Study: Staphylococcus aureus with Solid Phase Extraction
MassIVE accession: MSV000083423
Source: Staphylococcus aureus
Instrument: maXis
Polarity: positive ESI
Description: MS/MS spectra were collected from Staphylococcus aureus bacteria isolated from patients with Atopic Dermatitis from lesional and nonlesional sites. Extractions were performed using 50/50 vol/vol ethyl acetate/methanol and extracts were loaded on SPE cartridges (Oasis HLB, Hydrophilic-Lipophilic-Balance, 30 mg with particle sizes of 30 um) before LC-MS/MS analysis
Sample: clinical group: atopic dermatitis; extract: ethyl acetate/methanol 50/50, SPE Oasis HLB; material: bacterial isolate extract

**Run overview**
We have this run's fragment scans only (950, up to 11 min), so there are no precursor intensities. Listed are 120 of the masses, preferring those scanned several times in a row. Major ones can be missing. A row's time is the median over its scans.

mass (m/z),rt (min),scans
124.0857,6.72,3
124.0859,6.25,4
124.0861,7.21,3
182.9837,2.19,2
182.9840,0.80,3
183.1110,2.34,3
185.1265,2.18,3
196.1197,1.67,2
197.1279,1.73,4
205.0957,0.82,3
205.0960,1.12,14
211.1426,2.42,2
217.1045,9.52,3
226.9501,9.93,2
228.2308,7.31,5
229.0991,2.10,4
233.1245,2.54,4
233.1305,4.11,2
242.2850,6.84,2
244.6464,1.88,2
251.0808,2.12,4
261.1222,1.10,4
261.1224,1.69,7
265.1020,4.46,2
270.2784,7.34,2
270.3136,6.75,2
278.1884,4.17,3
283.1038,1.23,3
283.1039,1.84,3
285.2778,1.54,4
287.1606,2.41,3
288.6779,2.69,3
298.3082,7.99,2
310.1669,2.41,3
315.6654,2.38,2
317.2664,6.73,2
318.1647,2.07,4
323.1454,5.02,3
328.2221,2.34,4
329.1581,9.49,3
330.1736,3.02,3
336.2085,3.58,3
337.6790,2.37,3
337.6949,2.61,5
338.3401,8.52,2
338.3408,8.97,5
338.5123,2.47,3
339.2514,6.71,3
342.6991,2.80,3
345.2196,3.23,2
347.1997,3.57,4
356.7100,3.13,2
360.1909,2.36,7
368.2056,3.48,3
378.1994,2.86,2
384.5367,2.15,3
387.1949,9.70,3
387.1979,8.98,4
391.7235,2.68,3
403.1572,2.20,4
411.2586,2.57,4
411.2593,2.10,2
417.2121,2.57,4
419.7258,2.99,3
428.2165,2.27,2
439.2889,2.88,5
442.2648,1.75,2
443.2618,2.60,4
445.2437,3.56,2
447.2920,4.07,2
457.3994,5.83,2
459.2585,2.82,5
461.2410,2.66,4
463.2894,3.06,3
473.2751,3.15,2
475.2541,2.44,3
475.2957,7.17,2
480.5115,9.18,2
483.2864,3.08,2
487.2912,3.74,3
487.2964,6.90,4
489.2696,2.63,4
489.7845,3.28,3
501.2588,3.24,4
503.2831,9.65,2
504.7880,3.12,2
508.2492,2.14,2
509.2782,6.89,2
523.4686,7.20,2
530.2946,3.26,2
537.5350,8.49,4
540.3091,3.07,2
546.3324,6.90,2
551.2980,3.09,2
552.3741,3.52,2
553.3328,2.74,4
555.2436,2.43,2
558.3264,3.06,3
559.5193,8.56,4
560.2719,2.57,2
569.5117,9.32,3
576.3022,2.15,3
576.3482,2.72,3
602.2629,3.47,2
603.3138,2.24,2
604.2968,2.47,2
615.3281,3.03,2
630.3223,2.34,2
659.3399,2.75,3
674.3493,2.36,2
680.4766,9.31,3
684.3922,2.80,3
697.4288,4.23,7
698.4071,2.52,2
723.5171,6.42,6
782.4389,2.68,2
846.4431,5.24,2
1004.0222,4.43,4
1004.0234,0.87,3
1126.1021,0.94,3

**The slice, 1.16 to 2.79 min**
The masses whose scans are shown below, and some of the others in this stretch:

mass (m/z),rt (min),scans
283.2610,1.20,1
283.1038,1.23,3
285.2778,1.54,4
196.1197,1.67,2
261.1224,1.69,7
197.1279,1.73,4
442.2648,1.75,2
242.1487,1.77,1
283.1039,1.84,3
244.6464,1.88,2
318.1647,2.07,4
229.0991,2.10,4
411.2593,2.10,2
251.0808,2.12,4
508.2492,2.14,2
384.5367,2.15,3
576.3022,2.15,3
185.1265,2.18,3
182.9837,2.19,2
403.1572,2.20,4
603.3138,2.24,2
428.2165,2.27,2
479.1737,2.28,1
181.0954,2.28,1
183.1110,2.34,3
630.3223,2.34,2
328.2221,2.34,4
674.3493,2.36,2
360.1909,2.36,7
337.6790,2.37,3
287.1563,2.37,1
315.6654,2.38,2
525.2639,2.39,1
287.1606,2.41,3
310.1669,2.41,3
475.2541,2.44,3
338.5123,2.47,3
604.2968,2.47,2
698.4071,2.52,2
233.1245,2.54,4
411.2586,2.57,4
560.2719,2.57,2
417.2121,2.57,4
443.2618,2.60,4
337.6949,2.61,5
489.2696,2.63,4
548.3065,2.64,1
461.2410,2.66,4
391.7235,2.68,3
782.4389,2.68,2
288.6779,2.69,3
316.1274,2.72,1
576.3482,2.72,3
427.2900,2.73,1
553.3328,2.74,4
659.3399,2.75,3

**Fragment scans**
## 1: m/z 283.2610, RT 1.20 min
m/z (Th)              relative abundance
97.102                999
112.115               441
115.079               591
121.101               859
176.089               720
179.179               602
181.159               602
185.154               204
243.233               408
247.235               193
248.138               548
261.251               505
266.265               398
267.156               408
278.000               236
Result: Tentative composition C18H35O2+. This scan alone may not settle the call.

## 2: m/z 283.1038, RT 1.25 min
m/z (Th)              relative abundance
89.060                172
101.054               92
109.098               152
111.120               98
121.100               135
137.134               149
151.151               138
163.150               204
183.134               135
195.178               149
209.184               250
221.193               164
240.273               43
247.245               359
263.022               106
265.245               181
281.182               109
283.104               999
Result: Tentative composition C14H16N2NaO3+. This ion alone may not settle the call.

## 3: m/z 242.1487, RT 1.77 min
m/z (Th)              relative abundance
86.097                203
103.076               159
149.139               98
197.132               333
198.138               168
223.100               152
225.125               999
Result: [M+H]+ of C11H19N3O3; a weak lead is CC(C)CC1NC(=O)C(CCC(N)=O)NC1=O or something close to it. (p = 0.69).
Peak formulas, by exact mass:
86.097 C5H12N+
103.076 C5H11O2+
225.125 C11H17N2O3+

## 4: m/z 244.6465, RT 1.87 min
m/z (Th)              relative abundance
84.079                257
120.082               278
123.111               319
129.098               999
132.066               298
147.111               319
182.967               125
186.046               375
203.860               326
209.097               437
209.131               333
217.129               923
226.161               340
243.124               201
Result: Unassigned.

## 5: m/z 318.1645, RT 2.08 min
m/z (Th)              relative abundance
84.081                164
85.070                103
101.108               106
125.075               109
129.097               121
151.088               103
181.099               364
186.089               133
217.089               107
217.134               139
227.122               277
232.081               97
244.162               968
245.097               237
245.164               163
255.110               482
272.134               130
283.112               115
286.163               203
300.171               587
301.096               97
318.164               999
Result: Precursor loses C2H2O3 to 244.162. Fragments with one fitting formula: 101.108 C5H13N2+, 84.081 C5H10N+.

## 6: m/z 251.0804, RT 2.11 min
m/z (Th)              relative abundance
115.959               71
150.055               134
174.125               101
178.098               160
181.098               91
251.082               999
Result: Ion C10H16N2NaO2S+, likely [M+Na]+ of C10H16N2O2S; structure open. This ion alone may not settle the call. (p = 0.90).
Peak formulas, by exact mass:
150.055 C8H8NO2+
181.098 C9H13N2O2+
251.082 C10H16N2NaO2S+ (precursor)

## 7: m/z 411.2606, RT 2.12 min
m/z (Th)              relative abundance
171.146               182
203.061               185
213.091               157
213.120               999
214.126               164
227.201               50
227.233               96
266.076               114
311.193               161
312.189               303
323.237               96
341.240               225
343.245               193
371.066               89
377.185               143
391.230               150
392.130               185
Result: [M+H]+ of C20H34N4O5; probably CC(C)C(N)C(=O)NC(C(=O)N1CCCC1C(=O)N1CCCC1C(=O)O)C(C)C or a near isomer. This scan alone may not settle the call. (p = 0.72).
Peak formulas, by exact mass:
213.091 C14H13O2+
213.120 C5H17N4O5+
227.201 C14H27O2+
311.193 C16H27N2O4+
312.189 C15H26N3O4+
341.240 C18H33N2O4+

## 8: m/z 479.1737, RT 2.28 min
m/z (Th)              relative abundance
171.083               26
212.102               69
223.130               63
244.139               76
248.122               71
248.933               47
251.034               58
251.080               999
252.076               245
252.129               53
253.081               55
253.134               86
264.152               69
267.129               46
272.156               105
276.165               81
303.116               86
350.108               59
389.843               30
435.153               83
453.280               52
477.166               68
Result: Tentative composition C20H32N4NaO4S2+. This scan alone may not settle the call. (p = 0.81).
Peak formulas, by exact mass:
252.129 C10H19N3NaO3+

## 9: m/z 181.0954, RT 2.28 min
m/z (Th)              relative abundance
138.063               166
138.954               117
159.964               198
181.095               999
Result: Tentative composition C9H13N2O2+. May be an in-source fragment.

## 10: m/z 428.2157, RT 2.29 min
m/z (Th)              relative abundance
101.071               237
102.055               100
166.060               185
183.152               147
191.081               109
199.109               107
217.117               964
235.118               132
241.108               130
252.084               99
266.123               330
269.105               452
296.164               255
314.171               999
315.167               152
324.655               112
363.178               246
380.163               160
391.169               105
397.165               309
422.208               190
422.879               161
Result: Fragments with one fitting formula: 102.055 C4H8NO2+, 101.071 C4H9N2O+. Candidate ion formulas, none certain: C23H30N3O5+, score 0.14.

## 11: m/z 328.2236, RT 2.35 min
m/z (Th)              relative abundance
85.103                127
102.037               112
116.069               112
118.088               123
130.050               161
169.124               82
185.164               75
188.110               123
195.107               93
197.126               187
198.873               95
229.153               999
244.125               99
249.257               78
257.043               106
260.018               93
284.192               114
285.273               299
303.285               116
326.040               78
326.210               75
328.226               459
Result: Tentative composition C16H30N3O4+. (p = 0.58).
Candidates for C16H29N3O4 [M+H]+, with the chance of each:
0.20 Diprotin B, CC(C)CC(NC(=O)C1CCCN1C(=O)C(N)C(C)C)C(=O)O
0.08 CCC(C)C(NC(=O)C1CCCN1C(=O)C(N)C(C)C)C(=O)O
0.06 Val-Leu-Pro, CC(C)CC(NC(=O)C(N)C(C)C)C(=O)N1CCCC1C(=O)O
0.66 none of these
Peak formulas, by exact mass:
85.103 C6H13+
116.069 C5H10NO2+
130.050 C5H8NO3+
185.164 C10H21N2O+
197.126 C10H17N2O2+
229.153 C11H21N2O3+

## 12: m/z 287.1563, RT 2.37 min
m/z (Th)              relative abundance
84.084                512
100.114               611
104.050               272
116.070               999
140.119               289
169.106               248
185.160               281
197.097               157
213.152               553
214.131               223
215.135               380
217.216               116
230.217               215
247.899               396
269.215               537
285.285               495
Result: Tentative composition C13H23N2O5+. This scan alone may not settle the call. Some main peaks are unassigned, so the spectrum may be mixed.

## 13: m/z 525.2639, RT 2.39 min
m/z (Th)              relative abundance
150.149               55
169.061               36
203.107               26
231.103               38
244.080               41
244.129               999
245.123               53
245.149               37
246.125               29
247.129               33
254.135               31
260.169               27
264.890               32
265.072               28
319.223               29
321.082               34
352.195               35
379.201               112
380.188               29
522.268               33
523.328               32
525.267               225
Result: Ion C23H37N6O8+, likely [M+H]+ of C23H36N6O8; structure open. This scan alone may not settle the call. (p = 0.83).
Peak formulas, by exact mass:
244.129 C10H18N3O4+
245.123 C9H17N4O4+
525.267 C23H37N6O8+ (precursor)

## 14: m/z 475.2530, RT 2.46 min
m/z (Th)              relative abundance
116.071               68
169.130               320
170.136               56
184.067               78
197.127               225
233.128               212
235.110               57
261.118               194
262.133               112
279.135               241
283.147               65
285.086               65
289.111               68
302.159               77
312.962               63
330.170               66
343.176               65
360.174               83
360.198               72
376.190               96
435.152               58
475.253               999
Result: Ion C24H35N4O6+, likely [M+H]+ of C24H34N4O6; structure open. This scan alone may not settle the call. (p = 0.87).
Candidates for C24H34N4O6 [M+H]+, with the chance of each:
0.15 CC(C)C(N)C(=O)N1CCCC1C(=O)NC(Cc1ccc(O)cc1)C(=O)N1CCCC1C(=O)O (in silico)
0.85 none of these
Peak formulas, by exact mass:
116.071 C5H10NO2+
197.127 C10H17N2O2+
233.128 C13H17N2O2+
235.110 C17H15O+
261.118 C9H17N4O5+
283.147 C22H19+
285.086 C15H13N2O4+
289.111 C10H17N4O6+
302.159 C14H24NO6+
330.170 C19H24NO4+
475.253 C24H35N4O6+ (precursor)

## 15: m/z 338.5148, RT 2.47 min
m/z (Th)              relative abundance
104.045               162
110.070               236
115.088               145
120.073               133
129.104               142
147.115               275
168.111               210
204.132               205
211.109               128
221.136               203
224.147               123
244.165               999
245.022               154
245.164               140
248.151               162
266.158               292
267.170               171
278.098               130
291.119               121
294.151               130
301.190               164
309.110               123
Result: Fragments with one fitting formula: 115.088 C5H11N2O+.

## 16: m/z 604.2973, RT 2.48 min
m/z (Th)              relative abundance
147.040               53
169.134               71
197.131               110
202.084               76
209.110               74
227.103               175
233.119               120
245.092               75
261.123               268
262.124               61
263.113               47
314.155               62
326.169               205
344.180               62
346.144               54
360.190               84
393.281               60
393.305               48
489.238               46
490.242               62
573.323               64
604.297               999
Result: [M+H]+ of C29H41N5O9; a weak lead is beta-casochemotide-1, CC(C)C(NC(=O)C1CCCN1C(=O)C(N)Cc1ccc(O)cc1)C(=O)NC(CCC(=O)O)C(=O)N1CCCC1C(=O)O or something close to it. This scan alone may not settle the call. (p = 0.64).
Peak formulas, by exact mass:
147.040 C4H7N2O4+
169.134 C9H17N2O+
197.131 C15H17+
227.103 C10H15N2O4+
245.092 C13H13N2O3+
261.123 C14H17N2O3+
489.238 C24H33N4O7+
604.297 C29H42N5O9+ (precursor)

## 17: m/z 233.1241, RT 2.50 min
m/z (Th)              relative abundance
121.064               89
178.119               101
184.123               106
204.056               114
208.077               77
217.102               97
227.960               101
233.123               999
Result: The ion is C11H18N2NaO2+. This ion alone may not settle the call.

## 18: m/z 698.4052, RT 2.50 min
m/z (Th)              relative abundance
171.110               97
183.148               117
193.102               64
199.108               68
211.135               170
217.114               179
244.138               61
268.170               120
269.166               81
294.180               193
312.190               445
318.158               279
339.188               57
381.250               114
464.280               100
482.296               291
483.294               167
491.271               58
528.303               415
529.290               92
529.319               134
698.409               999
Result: Ion C32H56N7O10+, likely [M+H]+ of C32H55N7O10; structure open. This scan alone may not settle the call. (p = 0.88).
Peak formulas, by exact mass:
183.148 C10H19N2O+
199.108 C9H15N2O3+
244.138 C9H18N5O3+
269.166 C17H21N2O+
294.180 C15H24N3O3+
698.409 C32H56N7O10+ (precursor)

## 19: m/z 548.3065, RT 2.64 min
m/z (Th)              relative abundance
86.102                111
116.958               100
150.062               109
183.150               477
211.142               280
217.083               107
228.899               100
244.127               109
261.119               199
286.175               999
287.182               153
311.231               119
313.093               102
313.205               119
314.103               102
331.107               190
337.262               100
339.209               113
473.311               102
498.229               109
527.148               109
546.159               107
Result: Tentative composition C27H42N5O7+. (p = 0.58).
Peak formulas, by exact mass:
183.150 C10H19N2O+
211.142 C11H19N2O2+
244.127 C10H18N3O4+
261.119 C9H17N4O5+
286.175 C13H24N3O4+
311.231 C17H31N2O3+
313.205 C11H29N4O6+
314.103 C17H16NO5+
473.311 C26H41N4O4+

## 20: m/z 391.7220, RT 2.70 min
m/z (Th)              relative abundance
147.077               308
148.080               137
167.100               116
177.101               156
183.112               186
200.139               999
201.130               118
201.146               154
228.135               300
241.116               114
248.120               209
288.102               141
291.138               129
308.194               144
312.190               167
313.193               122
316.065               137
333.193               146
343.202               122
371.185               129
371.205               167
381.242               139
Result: Unassigned.

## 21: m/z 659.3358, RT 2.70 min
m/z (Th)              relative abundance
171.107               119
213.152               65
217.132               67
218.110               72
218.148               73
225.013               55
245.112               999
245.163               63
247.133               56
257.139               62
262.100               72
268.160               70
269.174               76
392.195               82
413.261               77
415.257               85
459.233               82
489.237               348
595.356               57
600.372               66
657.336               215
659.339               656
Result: [M+H]+ of C32H46N6O9; a weak lead is CC(NC(=O)C(N)C(C)C)C(=O)N1CCCC1C(=O)NC(Cc1ccccc1)C(=O)N1CCCC1C(=O)NC(CCC(=O)O)C(=O)O or something close to it. This scan alone may not settle the call. (p = 0.59).
Peak formulas, by exact mass:
217.132 C13H17N2O+
218.148 C9H20N3O3+
225.013 C8H5N2O6+
247.133 C15H19O3+
268.160 C8H22N5O5+

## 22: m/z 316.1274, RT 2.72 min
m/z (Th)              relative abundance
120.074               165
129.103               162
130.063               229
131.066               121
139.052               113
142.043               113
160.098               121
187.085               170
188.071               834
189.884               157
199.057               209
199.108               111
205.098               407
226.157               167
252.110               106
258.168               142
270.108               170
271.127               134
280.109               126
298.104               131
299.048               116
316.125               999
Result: Precursor loses CH2O2 + H2O to 252.110, C5H7NO3 to 187.085. Fragments with one fitting formula: 129.103 C6H13N2O+.

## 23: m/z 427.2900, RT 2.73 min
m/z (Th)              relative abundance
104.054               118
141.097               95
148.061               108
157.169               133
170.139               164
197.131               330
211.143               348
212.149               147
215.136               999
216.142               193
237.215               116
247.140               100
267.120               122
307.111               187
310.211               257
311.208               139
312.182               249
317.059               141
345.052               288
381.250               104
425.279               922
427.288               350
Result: Ion C21H39N4O5+, likely [M+H]+ of C21H38N4O5; structure open. This scan alone may not settle the call. (p = 0.76).
Peak formulas, by exact mass:
148.061 C5H10NO4+
157.169 C9H21N2+
197.131 C15H17+
211.143 C11H19N2O2+
215.136 C10H19N2O3+
247.140 C9H19N4O4+
267.120 C14H19O5+
310.211 C16H28N3O3+
381.250 C19H33N4O4+
427.288 C21H39N4O5+ (precursor)

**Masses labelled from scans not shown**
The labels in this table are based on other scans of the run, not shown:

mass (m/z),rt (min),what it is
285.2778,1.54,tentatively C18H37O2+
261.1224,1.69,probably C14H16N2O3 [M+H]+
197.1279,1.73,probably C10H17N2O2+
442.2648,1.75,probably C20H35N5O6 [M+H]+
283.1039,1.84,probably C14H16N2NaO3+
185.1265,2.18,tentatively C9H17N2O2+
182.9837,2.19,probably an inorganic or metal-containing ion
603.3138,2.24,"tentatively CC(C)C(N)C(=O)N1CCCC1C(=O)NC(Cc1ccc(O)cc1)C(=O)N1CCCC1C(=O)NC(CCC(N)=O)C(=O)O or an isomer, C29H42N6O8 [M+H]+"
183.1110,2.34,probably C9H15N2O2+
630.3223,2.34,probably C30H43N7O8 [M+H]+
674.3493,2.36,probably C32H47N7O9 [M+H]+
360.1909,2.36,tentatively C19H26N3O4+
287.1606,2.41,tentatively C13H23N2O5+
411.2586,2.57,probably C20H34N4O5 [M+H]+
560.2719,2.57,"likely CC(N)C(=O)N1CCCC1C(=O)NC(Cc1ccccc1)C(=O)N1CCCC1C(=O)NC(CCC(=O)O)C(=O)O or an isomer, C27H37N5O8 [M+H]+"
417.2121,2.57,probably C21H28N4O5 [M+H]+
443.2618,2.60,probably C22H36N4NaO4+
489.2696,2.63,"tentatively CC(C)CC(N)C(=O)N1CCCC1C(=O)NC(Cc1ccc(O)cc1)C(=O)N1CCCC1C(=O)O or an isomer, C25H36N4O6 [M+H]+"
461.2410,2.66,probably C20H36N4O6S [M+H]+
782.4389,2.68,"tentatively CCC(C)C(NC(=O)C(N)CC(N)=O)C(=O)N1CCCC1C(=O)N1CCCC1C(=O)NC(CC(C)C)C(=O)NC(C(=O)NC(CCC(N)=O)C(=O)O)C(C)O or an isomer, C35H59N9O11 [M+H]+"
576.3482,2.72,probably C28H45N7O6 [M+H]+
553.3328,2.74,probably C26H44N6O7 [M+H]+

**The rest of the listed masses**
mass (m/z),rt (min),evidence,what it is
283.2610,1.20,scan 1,tentatively C18H35O2+
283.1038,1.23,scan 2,tentatively C14H16N2NaO3+
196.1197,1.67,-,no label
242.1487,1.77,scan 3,"tentatively CC(C)CC1NC(=O)C(CCC(N)=O)NC1=O or an isomer, C11H19N3O3 [M+H]+"
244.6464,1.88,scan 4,no label
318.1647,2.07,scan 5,no label
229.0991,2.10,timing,probably [M+H]+ of the molecule that gives 251.0808 (C10H16N2O2S)
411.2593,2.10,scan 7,"likely CC(C)C(N)C(=O)NC(C(=O)N1CCCC1C(=O)N1CCCC1C(=O)O)C(C)C or an isomer, C20H34N4O5 [M+H]+"
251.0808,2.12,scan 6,probably C10H16N2O2S [M+Na]+
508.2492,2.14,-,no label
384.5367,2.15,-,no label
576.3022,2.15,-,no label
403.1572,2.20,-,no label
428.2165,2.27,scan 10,no label
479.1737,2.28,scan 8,tentatively C20H32N4NaO4S2+
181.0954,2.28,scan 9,tentatively C9H13N2O2+
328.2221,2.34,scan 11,tentatively C16H30N3O4+
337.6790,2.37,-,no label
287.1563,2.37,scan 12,tentatively C13H23N2O5+ (the spectrum may be mixed)
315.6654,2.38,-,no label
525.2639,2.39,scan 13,probably C23H36N6O8 [M+H]+
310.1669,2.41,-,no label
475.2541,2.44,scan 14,probably C24H34N4O6 [M+H]+
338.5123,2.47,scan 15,no label
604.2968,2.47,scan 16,"tentatively beta-casochemotide-1 or an isomer, C29H41N5O9 [M+H]+"
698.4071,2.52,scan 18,probably C32H55N7O10 [M+H]+
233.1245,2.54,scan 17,probably C11H18N2NaO2+
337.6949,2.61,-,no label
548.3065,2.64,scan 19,tentatively C27H42N5O7+
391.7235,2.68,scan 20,no label
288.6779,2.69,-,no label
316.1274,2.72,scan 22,no label
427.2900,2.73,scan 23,probably C21H38N4O5 [M+H]+
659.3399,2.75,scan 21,"tentatively CC(NC(=O)C(N)C(C)C)C(=O)N1CCCC1C(=O)NC(Cc1ccccc1)C(=O)N1CCCC1C(=O)NC(CCC(=O)O)C(=O)O or an isomer, C32H46N6O9 [M+H]+"

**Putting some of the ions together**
- At 2.12 min, 2 masses probably come from one molecule, C10H16N2O2S: 251.0808 [M+Na]+ and 229.0991 [M+H]+.